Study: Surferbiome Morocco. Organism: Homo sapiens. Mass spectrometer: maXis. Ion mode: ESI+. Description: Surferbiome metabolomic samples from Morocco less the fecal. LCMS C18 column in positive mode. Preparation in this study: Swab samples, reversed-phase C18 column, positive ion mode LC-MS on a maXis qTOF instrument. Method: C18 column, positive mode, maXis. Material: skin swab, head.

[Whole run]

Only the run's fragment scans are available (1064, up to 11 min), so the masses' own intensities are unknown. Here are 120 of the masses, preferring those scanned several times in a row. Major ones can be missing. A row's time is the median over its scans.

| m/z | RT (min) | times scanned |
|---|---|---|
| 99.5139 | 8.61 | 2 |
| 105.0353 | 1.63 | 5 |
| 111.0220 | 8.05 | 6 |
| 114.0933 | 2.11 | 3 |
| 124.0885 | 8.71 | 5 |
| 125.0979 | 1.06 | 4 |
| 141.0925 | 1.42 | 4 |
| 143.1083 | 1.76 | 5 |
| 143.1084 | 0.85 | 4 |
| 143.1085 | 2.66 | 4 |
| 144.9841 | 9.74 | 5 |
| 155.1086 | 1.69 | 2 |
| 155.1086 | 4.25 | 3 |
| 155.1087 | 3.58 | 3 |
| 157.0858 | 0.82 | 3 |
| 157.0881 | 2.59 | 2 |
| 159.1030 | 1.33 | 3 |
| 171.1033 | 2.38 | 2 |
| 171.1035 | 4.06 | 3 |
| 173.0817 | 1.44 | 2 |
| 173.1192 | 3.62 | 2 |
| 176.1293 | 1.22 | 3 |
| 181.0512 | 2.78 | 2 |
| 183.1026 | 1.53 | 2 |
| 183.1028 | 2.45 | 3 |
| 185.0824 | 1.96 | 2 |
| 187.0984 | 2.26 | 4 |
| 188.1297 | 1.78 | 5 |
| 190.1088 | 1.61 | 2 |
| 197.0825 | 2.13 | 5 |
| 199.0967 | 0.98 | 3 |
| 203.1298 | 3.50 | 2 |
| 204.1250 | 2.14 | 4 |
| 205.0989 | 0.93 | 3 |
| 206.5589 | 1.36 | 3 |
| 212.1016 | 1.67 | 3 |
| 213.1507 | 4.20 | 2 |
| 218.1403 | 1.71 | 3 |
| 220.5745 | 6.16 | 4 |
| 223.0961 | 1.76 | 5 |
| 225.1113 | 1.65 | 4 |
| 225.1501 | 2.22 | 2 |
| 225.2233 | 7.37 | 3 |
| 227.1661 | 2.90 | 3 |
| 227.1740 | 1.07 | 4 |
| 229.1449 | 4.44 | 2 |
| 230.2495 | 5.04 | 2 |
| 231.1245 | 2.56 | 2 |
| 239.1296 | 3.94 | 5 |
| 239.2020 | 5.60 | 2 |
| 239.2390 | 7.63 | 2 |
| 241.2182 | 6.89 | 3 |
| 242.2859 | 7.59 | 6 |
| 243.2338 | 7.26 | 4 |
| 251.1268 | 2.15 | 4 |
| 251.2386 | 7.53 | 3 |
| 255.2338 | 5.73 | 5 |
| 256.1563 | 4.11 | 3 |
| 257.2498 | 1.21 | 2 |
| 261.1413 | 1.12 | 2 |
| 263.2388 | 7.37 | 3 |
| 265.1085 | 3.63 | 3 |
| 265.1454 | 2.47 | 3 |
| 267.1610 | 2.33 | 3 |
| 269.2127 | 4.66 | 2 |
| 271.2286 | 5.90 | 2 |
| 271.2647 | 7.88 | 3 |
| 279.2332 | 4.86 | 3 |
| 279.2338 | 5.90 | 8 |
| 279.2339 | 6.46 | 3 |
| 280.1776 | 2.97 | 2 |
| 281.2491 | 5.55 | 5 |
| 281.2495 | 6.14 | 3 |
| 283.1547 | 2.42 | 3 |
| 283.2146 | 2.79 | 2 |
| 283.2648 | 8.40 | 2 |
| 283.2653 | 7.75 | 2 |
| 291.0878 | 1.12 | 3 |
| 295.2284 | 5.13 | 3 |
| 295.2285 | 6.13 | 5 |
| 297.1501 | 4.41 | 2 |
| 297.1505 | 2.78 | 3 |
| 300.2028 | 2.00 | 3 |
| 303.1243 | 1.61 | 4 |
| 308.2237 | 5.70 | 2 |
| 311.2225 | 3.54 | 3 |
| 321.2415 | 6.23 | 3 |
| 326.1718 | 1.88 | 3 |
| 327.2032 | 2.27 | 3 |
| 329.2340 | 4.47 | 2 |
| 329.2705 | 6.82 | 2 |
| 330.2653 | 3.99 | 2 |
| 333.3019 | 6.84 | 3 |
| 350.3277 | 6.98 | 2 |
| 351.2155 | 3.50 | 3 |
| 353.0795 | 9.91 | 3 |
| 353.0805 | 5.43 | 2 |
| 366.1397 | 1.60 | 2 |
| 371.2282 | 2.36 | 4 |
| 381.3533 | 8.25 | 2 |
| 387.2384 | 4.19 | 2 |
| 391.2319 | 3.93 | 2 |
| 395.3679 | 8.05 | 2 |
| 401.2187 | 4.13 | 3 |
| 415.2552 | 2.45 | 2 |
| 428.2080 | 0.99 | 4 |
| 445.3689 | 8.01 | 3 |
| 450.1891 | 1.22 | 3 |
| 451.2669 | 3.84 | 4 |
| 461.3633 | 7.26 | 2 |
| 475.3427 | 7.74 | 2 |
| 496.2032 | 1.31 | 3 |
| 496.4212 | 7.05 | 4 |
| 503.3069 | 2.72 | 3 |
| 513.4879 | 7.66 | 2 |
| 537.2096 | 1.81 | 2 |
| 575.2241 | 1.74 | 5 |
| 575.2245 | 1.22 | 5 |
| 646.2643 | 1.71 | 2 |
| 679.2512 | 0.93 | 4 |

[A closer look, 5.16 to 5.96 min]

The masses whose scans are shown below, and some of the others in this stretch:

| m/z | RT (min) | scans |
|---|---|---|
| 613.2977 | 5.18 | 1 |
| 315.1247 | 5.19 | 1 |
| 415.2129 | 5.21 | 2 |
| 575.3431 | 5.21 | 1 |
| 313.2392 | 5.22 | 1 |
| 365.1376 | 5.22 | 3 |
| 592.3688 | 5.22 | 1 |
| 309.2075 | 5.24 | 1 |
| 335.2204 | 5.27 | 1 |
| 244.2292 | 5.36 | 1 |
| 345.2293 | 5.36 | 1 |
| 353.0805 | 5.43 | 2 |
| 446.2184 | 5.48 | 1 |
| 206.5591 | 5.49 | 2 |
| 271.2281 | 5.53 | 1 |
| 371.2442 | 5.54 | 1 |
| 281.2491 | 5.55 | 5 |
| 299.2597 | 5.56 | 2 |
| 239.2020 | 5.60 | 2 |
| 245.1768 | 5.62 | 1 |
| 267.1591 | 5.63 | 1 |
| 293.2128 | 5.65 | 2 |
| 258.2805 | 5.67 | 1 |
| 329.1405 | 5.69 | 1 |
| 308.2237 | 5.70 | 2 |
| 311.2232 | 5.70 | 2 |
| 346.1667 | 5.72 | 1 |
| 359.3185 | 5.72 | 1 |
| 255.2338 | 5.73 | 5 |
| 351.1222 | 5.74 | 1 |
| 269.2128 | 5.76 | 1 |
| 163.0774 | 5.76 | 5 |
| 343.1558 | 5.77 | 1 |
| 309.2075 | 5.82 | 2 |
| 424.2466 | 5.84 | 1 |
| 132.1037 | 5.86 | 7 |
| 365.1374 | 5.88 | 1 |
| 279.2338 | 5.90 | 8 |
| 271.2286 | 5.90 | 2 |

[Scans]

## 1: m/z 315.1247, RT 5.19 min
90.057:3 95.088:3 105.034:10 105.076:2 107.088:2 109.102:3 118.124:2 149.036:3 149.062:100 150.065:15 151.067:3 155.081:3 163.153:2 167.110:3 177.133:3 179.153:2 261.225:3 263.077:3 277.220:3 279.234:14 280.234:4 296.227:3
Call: Best ion formula, uncertain: C18H19O5+. Estimated probability 0.57.
Structure candidates for C18H18O5 [M+H]+, most likely first:
- Diethylene glycol dibenzoate, O=C(OCCOCCOC(=O)c1ccccc1)c1ccccc1 38%
- not listed 62%
Peaks:
- 149.062: C9H9O2+
- 105.034: C7H5O+

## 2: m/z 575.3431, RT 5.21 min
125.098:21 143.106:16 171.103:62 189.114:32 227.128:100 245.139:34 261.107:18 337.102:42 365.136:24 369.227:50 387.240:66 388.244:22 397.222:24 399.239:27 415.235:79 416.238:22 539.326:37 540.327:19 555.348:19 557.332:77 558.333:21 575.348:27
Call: Likely formula C29H50O11 ([M+H]+, ion C29H51O11+). Estimated probability 0.92. Class: Glycerolipids.
Peaks:
- 575.348: C29H51O11+ (precursor)
- 557.332: C29H49O10+ (H2O lost)
- 539.326: C29H47O9+ (2 H2O lost)
- 415.235: C21H35O8+
- 399.239: C21H35O7+
- 397.222: C21H33O7+
- 387.240: C20H35O7+
- 369.227: C20H33O6+
- 245.139: C12H21O5+
- 227.128: C12H19O4+
- 189.114: C9H17O4+
- 171.103: C9H15O3+
- 143.106: C8H15O2+
- 125.098: C8H13O+

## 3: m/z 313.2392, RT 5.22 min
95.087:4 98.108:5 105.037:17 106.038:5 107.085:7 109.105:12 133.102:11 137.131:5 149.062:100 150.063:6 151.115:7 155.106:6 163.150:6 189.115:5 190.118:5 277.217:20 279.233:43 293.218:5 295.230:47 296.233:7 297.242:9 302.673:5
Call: Composition C18H33O4+; not identified further. Estimated probability 0.97.
Peaks:
- 295.230: C18H31O3+ (H2O lost)
- 277.217: C18H29O2+ (2 H2O lost)
- 189.115: C9H17O4+
- 163.150: C12H19+
- 151.115: C10H15O+
- 149.062: C9H9O2+
- 133.102: C10H13+
- 107.085: C8H11+
- 95.087: C7H11+

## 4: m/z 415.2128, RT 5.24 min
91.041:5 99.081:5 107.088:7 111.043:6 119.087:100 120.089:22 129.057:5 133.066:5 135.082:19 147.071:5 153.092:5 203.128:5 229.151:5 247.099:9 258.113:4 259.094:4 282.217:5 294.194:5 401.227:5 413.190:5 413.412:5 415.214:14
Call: Likely formula C24H30O6 ([M+H]+, ion C24H31O6+). Estimated probability 0.80.
Peaks:
- 415.214: C24H31O6+ (precursor)
- 247.099: C14H15O4+
- 203.128: C10H19O4+
- 153.092: C9H13O2+
- 135.082: C9H11O+
- 133.066: C9H9O+
- 129.057: C6H9O3+
- 119.087: C9H11+
- 107.088: C8H11+
- 99.081: C6H11O+
- 91.041: C3H7O3+

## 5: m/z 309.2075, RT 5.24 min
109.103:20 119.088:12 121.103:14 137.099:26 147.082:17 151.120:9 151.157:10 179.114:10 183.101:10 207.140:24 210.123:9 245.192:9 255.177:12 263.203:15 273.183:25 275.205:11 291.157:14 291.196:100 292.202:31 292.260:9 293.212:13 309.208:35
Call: Composition C18H29O4+; not identified further. Estimated probability 0.93.
Peaks:
- 309.208: C18H29O4+ (precursor)
- 291.196: C18H27O3+ (H2O lost)
- 263.203: C17H27O2+ (CH2O2 lost)
- 255.177: C18H23O+ (3 H2O lost)
- 245.192: C17H25O+ (CH2O2 + H2O lost)
- 207.140: C13H19O2+
- 183.101: C10H15O3+
- 147.082: C10H11O+
- 137.099: C9H13O+
- 121.103: C9H13+
- 119.088: C9H11+
- 109.103: C8H13+

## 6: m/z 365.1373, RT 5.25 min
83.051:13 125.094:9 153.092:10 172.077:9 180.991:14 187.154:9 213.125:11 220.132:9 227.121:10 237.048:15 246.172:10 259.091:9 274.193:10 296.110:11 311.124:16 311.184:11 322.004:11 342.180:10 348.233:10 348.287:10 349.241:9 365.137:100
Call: Best ion formula, uncertain: C20H22NaO5+. Another ion of the same compound would help confirm this.

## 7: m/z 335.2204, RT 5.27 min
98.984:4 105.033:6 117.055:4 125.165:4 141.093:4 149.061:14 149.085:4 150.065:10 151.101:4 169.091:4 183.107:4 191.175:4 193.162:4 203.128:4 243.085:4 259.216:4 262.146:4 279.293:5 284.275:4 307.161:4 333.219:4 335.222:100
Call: Composition C18H32NaO4+; not identified further. Another ion of the same compound would help confirm this.

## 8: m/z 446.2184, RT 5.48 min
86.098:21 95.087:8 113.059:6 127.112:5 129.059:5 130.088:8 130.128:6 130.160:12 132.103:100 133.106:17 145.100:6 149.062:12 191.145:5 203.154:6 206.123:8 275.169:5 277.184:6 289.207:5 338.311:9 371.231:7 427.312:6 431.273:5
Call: Small ions: 130.160 C8H20N+, 95.087 C7H11+, 86.098 C5H12N+. No confident formula. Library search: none.

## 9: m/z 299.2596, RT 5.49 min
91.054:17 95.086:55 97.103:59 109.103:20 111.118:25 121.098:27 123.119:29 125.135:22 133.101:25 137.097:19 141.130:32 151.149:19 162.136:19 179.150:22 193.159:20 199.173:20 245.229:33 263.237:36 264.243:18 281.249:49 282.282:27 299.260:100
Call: Composition C18H35O3+; not identified further. Estimated probability 1.00.
Peaks:
- 299.260: C18H35O3+ (precursor)
- 281.249: C18H33O2+ (H2O lost)
- 263.237: C18H31O+ (2 H2O lost)
- 245.229: C18H29+ (3 H2O lost)
- 199.173: C12H23O2+
- 151.149: C11H19+
- 141.130: C9H17O+
- 137.097: C9H13O+
- 133.101: C10H13+
- 125.135: C9H17+
- 123.119: C9H15+
- 111.118: C8H15+
- 109.103: C8H13+
- 97.103: C7H13+
- 95.086: C7H11+
- 91.054: C7H7+

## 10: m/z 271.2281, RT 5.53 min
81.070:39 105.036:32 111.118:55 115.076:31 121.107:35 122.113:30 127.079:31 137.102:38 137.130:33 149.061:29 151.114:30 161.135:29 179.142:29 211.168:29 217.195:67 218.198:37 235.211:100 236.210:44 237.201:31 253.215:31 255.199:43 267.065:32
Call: Best ion formula, uncertain: C16H31O3+. Much of the strong signal is not assigned to this ion.

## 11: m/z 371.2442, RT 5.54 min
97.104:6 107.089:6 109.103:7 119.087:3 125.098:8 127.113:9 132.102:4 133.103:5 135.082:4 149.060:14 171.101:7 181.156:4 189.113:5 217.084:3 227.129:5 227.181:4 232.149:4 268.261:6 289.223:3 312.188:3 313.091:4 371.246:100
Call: Best ion formula, uncertain: C20H35O6+. Another ion of the same compound would help confirm this.

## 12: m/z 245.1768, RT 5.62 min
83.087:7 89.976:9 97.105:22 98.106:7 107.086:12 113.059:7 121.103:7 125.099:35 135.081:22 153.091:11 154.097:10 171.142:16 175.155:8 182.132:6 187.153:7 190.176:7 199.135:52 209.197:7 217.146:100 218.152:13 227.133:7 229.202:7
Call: [M+H]+ of C13H24O4; best candidate, uncertain: Diethyl azelate, CCOC(=O)CCCCCCCC(=O)OCC. Estimated probability 0.63.
Structure candidates for C13H24O4 [M+H]+, most likely first:
- Diethyl azelate, CCOC(=O)CCCCCCCC(=O)OCC 63%
- diethyl 2-methyloctanedioate, CCOC(=O)CCCCCC(C)C(=O)OCC 4%
- not listed 33%
Peaks:
- 217.146: C11H21O4+ (C2H4 lost)
- 199.135: C11H19O3+ (C2H6O lost)
- 125.099: C8H13O+
- 121.103: C9H13+
- 107.086: C8H11+
- 83.087: C6H11+

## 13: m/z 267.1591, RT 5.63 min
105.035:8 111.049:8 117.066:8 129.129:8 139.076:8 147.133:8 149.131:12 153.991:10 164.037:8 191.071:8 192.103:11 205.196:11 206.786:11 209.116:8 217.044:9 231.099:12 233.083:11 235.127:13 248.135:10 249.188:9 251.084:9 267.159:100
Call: Elutes with scan 12, and together they fit one molecule, C13H24O4, as [M+H]+ there and [M+Na]+ here. So this ion is probably C13H24NaO4+.

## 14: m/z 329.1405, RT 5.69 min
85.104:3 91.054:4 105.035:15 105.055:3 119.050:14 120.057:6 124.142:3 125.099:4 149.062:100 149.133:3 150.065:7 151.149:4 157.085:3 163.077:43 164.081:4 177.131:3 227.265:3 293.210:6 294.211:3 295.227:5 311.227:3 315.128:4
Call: [M+H]+ of C19H20O5; best candidate, uncertain: 2-(2-benzoyloxyethoxy)ethyl 4-methylbenzoate, Cc1ccc(C(=O)OCCOCCOC(=O)c2ccccc2)cc1. Estimated probability 0.58.
Structure candidates for C19H20O5 [M+H]+, most likely first:
- 2-(2-benzoyloxyethoxy)ethyl 4-methylbenzoate, Cc1ccc(C(=O)OCCOCCOC(=O)c2ccccc2)cc1 58%
- not listed 42%
Peaks:
- 163.077: C10H11O2+
- 149.062: C9H9O2+
- 125.099: C8H13O+
- 119.050: C8H7O+
- 105.035: C7H5O+

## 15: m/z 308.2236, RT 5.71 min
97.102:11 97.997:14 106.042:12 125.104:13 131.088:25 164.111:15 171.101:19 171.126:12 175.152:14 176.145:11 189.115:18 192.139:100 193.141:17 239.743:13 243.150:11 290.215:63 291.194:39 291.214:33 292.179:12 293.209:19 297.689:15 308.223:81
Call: Best ion formula, uncertain: C18H30NO3+. Estimated probability 0.85.
Peaks:
- 308.223: C18H30NO3+ (precursor)
- 290.215: C18H28NO2+ (H2O lost)
- 192.139: C12H18NO+
- 176.145: C12H18N+
- 171.101: C9H15O3+
- 131.088: C10H11+
- 97.102: C7H13+

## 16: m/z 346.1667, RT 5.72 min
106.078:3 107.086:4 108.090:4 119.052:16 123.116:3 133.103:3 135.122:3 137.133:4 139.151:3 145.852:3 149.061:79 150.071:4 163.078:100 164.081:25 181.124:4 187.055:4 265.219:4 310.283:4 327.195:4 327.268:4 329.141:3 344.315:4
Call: Elutes with scan 14, and the two masses fit one molecule, C19H20O5, as [M+H]+ there and [M+NH4]+ here. That would make the ion C19H24NO5+.
Structure candidates for C19H20O5 [M+NH4]+, most likely first:
- 2-(2-benzoyloxyethoxy)ethyl 4-methylbenzoate, Cc1ccc(C(=O)OCCOCCOC(=O)c2ccccc2)cc1 39%
- Cc1cccc(C(=O)OCCOCCOC(=O)c2ccccc2)c1 (in silico) 4%
- not listed 57%
Peaks:
- 163.078: C10H11O2+
- 149.061: C9H9O2+
- 119.052: C8H7O+

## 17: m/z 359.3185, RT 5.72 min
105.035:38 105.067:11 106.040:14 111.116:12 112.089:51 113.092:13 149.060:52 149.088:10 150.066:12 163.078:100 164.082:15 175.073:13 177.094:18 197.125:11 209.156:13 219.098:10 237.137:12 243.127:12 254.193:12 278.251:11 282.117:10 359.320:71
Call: Small ions: 111.116 C8H15+. No confident formula. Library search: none.

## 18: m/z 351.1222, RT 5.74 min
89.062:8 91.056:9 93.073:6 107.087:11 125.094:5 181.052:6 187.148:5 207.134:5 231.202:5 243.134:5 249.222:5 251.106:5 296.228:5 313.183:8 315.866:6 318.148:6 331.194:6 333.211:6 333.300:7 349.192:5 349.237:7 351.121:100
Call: Elutes with scan 14, and together they fit one molecule, C19H20O5, as [M+H]+ there and [M+Na]+ here. So this ion is probably C19H20NaO5+.

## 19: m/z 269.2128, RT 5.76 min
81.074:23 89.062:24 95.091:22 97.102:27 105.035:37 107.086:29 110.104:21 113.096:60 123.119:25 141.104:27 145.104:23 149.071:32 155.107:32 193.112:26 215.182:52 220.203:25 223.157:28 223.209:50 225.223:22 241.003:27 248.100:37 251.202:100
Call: Composition C16H29O3+; not identified further. Estimated probability 0.92.
Peaks:
- 251.202: C16H27O2+ (H2O lost)
- 225.223: C15H29O+ (CO2 lost)
- 223.209: C15H27O+ (CH2O2 lost)
- 215.182: C16H23+ (3 H2O lost)
- 155.107: C9H15O2+
- 145.104: C11H13+
- 123.119: C9H15+
- 113.096: C7H13O+
- 107.086: C8H11+
- 105.035: C7H5O+
- 97.102: C7H13+

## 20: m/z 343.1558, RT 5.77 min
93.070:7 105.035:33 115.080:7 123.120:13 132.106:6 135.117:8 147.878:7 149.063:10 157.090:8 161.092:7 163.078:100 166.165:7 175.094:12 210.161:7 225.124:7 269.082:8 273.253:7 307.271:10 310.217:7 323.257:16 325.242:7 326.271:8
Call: [M+H]+ of C20H22O5; probably Di(propylene glycol) dibenzoate, CC(COCC(C)OC(=O)c1ccccc1)OC(=O)c1ccccc1 or a near isomer. Estimated probability 0.74.
Structure candidates for C20H22O5 [M+H]+, most likely first:
- Di(propylene glycol) dibenzoate, CC(COCC(C)OC(=O)c1ccccc1)OC(=O)c1ccccc1 43%
- 2-(2-benzoyloxypropoxy)propyl benzoate, CC(COC(=O)c1ccccc1)OCC(C)OC(=O)c1ccccc1 6%
- 3-(3-benzoyloxypropoxy)propyl benzoate, O=C(OCCCOCCCOC(=O)c1ccccc1)c1ccccc1 6%
- not listed 45%
Peaks:
- 269.082: C16H13O4+ (C4H10O lost)
- 163.078: C10H11O2+
- 135.117: C10H15+
- 105.035: C7H5O+
- 93.070: C7H9+

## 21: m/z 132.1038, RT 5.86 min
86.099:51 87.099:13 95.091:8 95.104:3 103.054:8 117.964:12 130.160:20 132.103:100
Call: Composition C6H14NO2+; not identified further. A better scan would help confirm this.

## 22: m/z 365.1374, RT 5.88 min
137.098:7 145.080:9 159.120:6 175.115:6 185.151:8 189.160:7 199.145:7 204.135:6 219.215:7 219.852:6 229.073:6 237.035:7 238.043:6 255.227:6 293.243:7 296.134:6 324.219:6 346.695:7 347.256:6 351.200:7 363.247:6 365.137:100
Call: Composition C20H22NaO5+; not identified further. Another ion of the same compound would help confirm this.

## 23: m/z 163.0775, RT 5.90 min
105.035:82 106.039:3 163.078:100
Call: Composition C10H11O2+; not identified further. Estimated probability 1.00.
Structure candidates, most likely first:
- Allyl benzoate, C=CCOC(=O)c1ccccc1 as [M+H]+ 21%
- Benzoylacetone, CC(=O)CC(=O)c1ccccc1 as [M+H]+ 11%
- 3-hydroxypropyl benzoate, O=C(OCCCO)c1ccccc1 as [M+H-H2O]+ 6%
- not listed 62%
Peaks:
- 163.078: C10H11O2+ (precursor)
- 105.035: C7H5O+ (C3H6O lost)

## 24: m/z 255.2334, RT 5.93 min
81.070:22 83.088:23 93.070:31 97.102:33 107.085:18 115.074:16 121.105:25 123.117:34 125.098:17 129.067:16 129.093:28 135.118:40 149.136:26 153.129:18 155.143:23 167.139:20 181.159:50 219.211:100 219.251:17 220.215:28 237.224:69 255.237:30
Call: Composition C16H31O2+; not identified further. Estimated probability 1.00.
Peaks:
- 255.237: C16H31O2+ (precursor)
- 237.224: C16H29O+ (H2O lost)
- 219.211: C16H27+ (2 H2O lost)
- 181.159: C12H21O+ (C4H10O lost)
- 155.143: C10H19O+
- 153.129: C10H17O+
- 135.118: C10H15+
- 129.093: C7H13O2+
- 125.098: C8H13O+
- 123.117: C9H15+
- 107.085: C8H11+
- 97.102: C7H13+
- 93.070: C7H9+
- 81.070: C6H9+

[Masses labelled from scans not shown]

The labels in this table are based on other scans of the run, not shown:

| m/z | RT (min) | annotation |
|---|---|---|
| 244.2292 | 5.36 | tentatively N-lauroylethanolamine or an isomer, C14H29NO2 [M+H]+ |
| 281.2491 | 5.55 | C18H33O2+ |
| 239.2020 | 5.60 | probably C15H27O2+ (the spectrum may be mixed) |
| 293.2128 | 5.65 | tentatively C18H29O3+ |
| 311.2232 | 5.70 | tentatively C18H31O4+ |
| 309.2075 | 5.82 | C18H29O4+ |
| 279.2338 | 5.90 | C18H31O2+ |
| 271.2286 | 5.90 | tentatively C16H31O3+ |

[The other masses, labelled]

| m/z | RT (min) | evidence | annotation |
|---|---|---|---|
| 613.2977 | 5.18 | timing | probably [M+K]+ of the molecule that gives 575.3431 (C29H50O11) |
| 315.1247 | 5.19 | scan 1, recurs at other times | tentatively C18H19O5+ (perhaps background, or a peak's tail) |
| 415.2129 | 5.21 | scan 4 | probably C24H30O6 [M+H]+ |
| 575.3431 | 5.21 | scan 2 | probably C29H50O11 [M+H]+ |
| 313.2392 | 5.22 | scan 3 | C18H33O4+ |
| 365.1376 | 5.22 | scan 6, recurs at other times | tentatively C20H22NaO5+ (perhaps background, or a peak's tail) |
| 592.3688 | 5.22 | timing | probably [M+NH4]+ of the molecule that gives 575.3431 (C29H50O11) |
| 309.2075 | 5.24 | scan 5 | C18H29O4+ |
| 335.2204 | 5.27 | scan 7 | probably C18H32NaO4+ |
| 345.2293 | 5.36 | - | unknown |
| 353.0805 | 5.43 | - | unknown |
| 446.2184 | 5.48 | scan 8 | unknown |
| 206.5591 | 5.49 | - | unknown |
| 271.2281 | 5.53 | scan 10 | tentatively C16H31O3+ (the spectrum may be mixed) |
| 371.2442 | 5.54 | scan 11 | tentatively C20H35O6+ |
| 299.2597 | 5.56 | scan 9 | C18H35O3+ |
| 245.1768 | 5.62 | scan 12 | tentatively Diethyl azelate, C13H24O4 [M+H]+, usually a lab contaminant |
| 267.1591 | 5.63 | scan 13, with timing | probably [M+Na]+ of the molecule that gives 245.1768 (tentatively Diethyl azelate), usually a lab contaminant |
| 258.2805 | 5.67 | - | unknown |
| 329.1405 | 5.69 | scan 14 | tentatively 2-(2-benzoyloxyethoxy)ethyl 4-methylbenzoate, C19H20O5 [M+H]+, usually a lab contaminant |
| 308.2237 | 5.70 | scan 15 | tentatively C18H30NO3+ |
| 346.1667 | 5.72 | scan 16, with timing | probably [M+NH4]+ of the molecule that gives 329.1405 (tentatively 2-(2-benzoyloxyethoxy)ethyl 4-methylbenzoate), usually a lab contaminant |
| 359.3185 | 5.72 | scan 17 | unknown |
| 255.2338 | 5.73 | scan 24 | C16H31O2+ |
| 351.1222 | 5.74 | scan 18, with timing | probably [M+Na]+ of the molecule that gives 329.1405 (tentatively 2-(2-benzoyloxyethoxy)ethyl 4-methylbenzoate), usually a lab contaminant |
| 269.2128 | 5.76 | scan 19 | C16H29O3+ |
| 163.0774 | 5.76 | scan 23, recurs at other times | C10H11O2+ (perhaps background, or a peak's tail) |
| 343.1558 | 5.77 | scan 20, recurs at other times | likely Di(propylene glycol) dibenzoate or an isomer, C20H22O5 [M+H]+, usually a lab contaminant (perhaps background, or a peak's tail) |
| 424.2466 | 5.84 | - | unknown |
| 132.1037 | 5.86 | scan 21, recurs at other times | probably C6H14NO2+ (perhaps background, or a peak's tail) |
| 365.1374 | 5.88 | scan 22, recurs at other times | probably C20H22NaO5+ (perhaps background, or a peak's tail) |

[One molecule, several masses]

- At 5.21 min, 3 masses probably come from one molecule, C29H50O11: 575.3431 [M+H]+, 592.3688 [M+NH4]+ and 613.2977 [M+K]+.
- At 5.62 min, 2 masses probably come from one molecule, tentatively Diethyl azelate (C13H24O4), usually a lab contaminant: 245.1768 [M+H]+ and 267.1591 [M+Na]+.
- At 5.69 min, 3 masses probably come from one molecule, tentatively 2-(2-benzoyloxyethoxy)ethyl 4-methylbenzoate (C19H20O5), usually a lab contaminant: 329.1405 [M+H]+, 351.1222 [M+Na]+ and 346.1667 [M+NH4]+.